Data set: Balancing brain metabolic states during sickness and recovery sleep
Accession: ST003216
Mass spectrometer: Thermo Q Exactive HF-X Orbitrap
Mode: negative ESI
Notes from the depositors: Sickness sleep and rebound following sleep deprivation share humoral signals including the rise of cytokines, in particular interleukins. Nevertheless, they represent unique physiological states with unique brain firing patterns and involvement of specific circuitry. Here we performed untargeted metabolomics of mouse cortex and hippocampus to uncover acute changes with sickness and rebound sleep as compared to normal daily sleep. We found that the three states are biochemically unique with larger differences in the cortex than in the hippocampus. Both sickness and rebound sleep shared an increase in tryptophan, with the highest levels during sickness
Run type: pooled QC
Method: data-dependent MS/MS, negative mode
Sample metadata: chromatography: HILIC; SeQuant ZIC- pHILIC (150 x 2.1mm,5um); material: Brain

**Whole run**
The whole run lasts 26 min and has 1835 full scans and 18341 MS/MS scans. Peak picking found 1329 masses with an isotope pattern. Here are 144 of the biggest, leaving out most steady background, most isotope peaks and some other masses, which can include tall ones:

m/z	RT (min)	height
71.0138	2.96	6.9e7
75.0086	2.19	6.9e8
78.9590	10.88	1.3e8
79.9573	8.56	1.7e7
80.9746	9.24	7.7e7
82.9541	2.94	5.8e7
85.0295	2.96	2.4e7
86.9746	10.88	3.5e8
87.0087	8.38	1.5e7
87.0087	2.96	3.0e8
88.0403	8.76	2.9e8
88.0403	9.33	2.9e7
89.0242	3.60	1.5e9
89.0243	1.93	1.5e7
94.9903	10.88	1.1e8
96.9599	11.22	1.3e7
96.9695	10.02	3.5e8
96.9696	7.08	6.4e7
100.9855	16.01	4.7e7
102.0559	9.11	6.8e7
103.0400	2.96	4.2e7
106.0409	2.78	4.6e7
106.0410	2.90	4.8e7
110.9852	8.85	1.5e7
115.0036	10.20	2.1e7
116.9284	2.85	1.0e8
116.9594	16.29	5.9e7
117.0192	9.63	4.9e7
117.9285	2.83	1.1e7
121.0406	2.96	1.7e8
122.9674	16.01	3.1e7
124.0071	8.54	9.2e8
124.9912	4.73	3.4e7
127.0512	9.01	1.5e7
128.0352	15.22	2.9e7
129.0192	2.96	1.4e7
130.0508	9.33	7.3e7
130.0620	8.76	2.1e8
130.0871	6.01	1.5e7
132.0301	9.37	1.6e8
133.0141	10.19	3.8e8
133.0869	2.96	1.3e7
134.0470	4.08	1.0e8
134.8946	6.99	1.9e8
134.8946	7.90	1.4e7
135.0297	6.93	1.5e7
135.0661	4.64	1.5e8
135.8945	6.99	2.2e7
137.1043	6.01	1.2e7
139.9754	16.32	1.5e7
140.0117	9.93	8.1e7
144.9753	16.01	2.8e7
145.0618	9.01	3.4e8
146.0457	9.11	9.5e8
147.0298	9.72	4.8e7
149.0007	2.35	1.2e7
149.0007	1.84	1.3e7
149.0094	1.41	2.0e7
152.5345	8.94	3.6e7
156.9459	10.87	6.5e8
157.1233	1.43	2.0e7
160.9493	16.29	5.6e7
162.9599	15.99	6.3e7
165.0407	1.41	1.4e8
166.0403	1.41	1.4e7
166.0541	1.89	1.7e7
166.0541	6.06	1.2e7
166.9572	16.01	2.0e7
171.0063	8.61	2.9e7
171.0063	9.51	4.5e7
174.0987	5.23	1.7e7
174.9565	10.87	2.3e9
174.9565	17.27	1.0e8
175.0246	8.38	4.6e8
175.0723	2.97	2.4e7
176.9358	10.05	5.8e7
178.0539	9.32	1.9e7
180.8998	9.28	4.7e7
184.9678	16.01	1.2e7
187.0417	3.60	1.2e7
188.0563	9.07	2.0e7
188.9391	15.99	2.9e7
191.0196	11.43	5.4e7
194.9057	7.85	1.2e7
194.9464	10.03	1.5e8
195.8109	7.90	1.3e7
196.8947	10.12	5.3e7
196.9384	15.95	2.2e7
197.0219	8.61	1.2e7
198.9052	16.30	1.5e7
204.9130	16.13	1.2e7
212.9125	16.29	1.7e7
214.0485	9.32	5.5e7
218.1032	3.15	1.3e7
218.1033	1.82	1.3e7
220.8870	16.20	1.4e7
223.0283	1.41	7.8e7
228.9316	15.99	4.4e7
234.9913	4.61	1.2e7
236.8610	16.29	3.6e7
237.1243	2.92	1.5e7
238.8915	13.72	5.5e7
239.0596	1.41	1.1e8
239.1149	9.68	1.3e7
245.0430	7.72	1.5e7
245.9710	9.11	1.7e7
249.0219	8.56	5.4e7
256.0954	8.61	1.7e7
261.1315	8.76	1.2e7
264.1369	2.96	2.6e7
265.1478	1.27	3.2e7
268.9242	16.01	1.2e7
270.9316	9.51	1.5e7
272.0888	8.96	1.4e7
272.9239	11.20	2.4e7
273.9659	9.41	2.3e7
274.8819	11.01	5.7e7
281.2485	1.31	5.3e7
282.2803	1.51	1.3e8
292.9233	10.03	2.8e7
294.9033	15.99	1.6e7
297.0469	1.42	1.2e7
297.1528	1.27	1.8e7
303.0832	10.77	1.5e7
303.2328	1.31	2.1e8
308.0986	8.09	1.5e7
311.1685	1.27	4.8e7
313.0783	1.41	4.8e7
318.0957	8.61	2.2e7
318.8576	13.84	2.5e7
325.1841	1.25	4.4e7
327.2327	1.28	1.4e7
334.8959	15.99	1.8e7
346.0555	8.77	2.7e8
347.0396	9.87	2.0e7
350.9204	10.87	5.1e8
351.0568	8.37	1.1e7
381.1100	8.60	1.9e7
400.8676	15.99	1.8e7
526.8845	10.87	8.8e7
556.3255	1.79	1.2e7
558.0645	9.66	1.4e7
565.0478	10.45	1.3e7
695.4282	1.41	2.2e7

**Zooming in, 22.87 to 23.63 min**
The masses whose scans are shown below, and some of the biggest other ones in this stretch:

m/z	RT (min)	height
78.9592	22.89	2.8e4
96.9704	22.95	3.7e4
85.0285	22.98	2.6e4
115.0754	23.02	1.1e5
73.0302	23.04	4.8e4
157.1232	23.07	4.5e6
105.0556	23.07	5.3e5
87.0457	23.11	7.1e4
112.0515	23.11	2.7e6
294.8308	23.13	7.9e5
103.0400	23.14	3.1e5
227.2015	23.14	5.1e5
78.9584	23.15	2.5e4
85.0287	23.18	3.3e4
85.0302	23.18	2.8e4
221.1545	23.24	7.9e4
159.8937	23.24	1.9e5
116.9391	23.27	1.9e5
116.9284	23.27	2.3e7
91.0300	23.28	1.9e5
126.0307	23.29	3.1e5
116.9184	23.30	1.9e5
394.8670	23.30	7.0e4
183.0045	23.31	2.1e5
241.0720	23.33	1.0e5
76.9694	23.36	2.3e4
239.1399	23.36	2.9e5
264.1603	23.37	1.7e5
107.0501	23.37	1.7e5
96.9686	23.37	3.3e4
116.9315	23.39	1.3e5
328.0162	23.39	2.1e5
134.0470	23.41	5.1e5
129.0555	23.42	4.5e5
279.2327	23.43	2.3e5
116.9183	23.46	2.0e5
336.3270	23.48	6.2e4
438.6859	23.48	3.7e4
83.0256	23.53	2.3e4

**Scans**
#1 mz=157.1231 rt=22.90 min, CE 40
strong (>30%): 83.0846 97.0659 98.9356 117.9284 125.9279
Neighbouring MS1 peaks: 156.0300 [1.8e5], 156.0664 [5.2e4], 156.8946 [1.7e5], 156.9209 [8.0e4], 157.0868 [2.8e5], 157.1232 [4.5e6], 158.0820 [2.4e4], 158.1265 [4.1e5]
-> Ion formula C9H17O2-; adduct and structure open. Much of the strong signal is not assigned to this ion.

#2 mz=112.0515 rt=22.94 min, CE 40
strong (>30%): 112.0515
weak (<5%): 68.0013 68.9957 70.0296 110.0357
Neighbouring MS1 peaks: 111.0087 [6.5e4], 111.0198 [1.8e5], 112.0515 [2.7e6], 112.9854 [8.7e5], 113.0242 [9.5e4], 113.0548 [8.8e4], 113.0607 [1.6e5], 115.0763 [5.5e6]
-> Ion formula C4H6N3O-; adduct and structure open.

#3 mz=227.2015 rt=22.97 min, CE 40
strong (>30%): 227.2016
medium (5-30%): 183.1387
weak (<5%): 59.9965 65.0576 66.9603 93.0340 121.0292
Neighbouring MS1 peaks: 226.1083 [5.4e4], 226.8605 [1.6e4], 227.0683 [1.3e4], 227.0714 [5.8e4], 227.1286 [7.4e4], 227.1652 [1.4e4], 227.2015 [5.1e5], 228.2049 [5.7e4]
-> C14H27O2-; most likely C14H28O2 as [M-H]-. No structure assigned.

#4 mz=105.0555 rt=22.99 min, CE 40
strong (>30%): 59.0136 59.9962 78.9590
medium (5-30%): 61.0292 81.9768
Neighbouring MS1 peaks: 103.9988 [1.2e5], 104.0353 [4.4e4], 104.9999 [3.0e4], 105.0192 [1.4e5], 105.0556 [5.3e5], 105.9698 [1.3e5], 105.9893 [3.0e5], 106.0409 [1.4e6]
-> Tentatively Diethylene glycol, OCCOCCO or a related isomer (C4H10O3, [M-H]-). Class: Organooxygen compounds.
Structure candidates for C4H10O3 [M-H]-, most likely first:
Diethylene glycol, OCCOCCO (47%)
not listed (53%)
Peak formulas, by exact mass:
59.0136 C2H3O2- (loss of C2H6O)
61.0292 C2H5O2- (loss of C2H4O)

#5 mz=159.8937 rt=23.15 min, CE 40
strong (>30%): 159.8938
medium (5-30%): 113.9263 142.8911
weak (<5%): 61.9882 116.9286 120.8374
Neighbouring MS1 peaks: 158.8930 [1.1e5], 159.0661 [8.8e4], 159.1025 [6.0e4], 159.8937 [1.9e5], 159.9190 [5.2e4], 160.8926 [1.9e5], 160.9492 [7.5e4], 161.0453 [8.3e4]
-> Reads as inorganic or metal-containing ion.

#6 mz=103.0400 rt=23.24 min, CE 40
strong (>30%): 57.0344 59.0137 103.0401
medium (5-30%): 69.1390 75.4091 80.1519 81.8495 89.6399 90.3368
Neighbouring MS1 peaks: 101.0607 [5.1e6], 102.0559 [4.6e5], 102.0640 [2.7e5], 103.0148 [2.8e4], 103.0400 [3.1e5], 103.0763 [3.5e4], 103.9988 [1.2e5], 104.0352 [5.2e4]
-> Ion formula C4H7O3-; adduct and structure open.

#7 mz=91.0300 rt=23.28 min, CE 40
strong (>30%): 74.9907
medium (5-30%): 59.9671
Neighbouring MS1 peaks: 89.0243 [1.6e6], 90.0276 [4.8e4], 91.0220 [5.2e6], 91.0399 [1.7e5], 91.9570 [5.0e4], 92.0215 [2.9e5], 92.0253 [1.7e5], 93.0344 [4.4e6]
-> Ion formula probably C5H3N2-. This ion alone may not settle the call. Much of the strong signal is not assigned to this ion. The spectrum may be mixed.

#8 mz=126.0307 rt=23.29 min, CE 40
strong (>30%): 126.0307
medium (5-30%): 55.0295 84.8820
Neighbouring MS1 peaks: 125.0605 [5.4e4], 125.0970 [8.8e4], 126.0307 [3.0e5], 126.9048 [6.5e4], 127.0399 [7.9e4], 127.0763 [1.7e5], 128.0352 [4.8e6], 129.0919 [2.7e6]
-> C4H4N3O2-; most likely C4H5N3O2 as [M-H]-. No structure assigned. A better scan would help confirm this.
Structure candidates for C4H5N3O2 [M-H]-, most likely first:
5-Aminouracil, Nc1c[nH]c(=O)[nH]c1=O (23%)
6-Azathymine, Cc1n[nH]c(=O)[nH]c1=O (3%)
not listed (74%)
Peak formulas, by exact mass:
55.0295 C2H3N2- (loss of C2HNO2)
126.0307 precursor

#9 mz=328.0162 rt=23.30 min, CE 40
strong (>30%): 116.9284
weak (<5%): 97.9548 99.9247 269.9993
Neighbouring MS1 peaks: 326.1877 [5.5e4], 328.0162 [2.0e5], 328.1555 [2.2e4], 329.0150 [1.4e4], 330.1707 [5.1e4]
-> Reads as inorganic or metal-containing ion.

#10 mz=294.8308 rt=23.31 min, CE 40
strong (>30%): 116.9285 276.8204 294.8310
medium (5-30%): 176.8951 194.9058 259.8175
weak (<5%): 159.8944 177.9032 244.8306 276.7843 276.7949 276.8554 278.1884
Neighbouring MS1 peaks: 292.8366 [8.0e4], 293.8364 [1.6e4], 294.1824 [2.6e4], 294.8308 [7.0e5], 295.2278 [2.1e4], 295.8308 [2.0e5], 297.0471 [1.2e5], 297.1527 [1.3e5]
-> Reads as inorganic or metal-containing ion.

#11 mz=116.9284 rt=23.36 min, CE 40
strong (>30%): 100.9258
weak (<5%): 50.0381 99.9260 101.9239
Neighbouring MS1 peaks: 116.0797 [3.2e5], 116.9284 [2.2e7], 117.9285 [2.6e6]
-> Reads as inorganic or metal-containing ion.

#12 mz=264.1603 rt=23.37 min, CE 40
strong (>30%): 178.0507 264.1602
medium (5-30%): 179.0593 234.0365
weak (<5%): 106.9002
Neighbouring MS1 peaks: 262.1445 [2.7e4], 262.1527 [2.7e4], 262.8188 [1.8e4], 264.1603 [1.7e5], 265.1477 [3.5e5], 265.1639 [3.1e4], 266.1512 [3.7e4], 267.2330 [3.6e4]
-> C15H22NO3-; most likely C15H23NO3 as [M-H]-. No structure assigned.
Peak formulas, by exact mass:
178.0507 C9H8NO3- (loss of C6H14)
179.0593 C9H9NO3-•
264.1602 precursor

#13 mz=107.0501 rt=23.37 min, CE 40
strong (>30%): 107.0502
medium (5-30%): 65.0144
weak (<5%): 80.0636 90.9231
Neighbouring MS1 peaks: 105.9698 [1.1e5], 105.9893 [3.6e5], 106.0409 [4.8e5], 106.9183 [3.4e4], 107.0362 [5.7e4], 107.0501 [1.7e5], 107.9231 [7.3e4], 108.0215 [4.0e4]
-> Ion formula C7H7O-; adduct and structure open.

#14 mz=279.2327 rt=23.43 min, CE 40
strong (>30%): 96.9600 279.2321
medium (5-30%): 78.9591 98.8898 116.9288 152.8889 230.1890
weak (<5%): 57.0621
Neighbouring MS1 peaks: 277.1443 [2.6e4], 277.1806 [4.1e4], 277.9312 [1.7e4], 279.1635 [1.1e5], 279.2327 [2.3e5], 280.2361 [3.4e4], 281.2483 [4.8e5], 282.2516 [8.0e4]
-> Ion formula probably C18H31O2-.

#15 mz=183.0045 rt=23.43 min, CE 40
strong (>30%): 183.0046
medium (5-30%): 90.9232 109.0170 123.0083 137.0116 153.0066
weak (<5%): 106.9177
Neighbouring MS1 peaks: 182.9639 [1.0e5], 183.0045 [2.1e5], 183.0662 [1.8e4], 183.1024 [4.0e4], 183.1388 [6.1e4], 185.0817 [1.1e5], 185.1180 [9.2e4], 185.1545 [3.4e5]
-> C6H3N2O5-; most likely C6H4N2O5 as [M-H]-. No structure assigned. The spectrum may be mixed.

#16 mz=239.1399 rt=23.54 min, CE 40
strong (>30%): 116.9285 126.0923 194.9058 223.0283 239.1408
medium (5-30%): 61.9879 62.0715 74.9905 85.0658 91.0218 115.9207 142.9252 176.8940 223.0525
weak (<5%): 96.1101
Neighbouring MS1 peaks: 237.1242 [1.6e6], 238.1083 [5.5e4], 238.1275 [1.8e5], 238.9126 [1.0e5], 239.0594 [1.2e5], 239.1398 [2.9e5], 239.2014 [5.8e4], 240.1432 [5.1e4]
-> By mass alone: 126.0923 C7H12NO-, 85.0658 C5H9O-. The spectrum may be mixed.

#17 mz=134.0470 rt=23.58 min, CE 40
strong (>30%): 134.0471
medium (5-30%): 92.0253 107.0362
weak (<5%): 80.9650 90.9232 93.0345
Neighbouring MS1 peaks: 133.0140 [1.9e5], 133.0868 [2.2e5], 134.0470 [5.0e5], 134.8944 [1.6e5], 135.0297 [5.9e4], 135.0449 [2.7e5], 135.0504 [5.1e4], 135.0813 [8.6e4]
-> Ion formula C5H4N5-; adduct and structure open.
Peak formulas, by exact mass:
92.0253 C4H2N3- (loss of CH2N2)
107.0362 C4H3N4- (loss of HCN)
134.0471 precursor

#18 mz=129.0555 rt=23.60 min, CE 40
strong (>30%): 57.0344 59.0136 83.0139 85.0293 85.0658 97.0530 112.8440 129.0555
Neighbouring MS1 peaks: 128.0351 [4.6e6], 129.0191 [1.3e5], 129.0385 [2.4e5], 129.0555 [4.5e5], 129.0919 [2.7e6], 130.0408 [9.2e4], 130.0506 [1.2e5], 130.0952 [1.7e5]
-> Ion formula C6H9O3-; adduct and structure open.
Peak formulas, by exact mass:
57.0344 C3H5O- (loss of C3H4O2)
59.0136 C2H3O2- (loss of C4H6O)
83.0139 C4H3O2- (loss of C2H6O)
85.0293 C4H5O2- (loss of C2H4O)
85.0658 C5H9O- (loss of CO2)
129.0555 precursor

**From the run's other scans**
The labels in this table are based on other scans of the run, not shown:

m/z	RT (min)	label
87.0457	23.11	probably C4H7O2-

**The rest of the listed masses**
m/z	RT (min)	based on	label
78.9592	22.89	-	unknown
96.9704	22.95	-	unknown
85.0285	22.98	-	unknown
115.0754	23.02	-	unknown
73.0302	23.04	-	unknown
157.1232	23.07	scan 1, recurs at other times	probably C9H17O2- (the spectrum may be mixed) (perhaps background, or a peak's tail)
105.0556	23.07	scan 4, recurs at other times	tentatively Diethylene glycol or an isomer, C4H10O3 [M-H]-, usually a lab contaminant (perhaps background, or a peak's tail)
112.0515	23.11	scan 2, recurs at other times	probably C4H6N3O- (perhaps background, or a peak's tail)
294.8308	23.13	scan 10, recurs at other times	probably an inorganic or metal-containing ion (perhaps background, or a peak's tail)
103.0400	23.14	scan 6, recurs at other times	probably C4H7O3- (perhaps background, or a peak's tail)
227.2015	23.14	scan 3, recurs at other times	probably C14H28O2 [M-H]- (perhaps background, or a peak's tail)
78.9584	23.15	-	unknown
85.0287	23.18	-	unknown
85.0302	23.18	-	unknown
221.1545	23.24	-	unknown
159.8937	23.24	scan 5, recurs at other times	probably an inorganic or metal-containing ion (perhaps background, or a peak's tail)
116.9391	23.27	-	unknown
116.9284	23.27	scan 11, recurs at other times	probably an inorganic or metal-containing ion (perhaps background, or a peak's tail)
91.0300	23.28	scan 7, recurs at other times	tentatively C5H3N2- (the spectrum may be mixed) (perhaps background, or a peak's tail)
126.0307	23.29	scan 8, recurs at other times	probably C4H5N3O2 [M-H]- (perhaps background, or a peak's tail)
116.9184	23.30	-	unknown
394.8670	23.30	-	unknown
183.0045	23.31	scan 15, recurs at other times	probably C6H4N2O5 [M-H]- (the spectrum may be mixed) (perhaps background, or a peak's tail)
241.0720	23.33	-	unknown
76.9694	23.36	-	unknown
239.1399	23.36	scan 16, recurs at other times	unknown (perhaps background, or a peak's tail)
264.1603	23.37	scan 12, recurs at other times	probably C15H23NO3 [M-H]- (perhaps background, or a peak's tail)
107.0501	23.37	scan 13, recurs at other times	probably C7H7O- (perhaps background, or a peak's tail)
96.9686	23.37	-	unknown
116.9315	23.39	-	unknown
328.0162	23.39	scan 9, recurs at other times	probably an inorganic or metal-containing ion (perhaps background, or a peak's tail)
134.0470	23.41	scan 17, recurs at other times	C5H4N5- (perhaps background, or a peak's tail)
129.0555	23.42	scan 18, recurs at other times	C6H9O3- (perhaps background, or a peak's tail)
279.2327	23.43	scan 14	tentatively C18H31O2-
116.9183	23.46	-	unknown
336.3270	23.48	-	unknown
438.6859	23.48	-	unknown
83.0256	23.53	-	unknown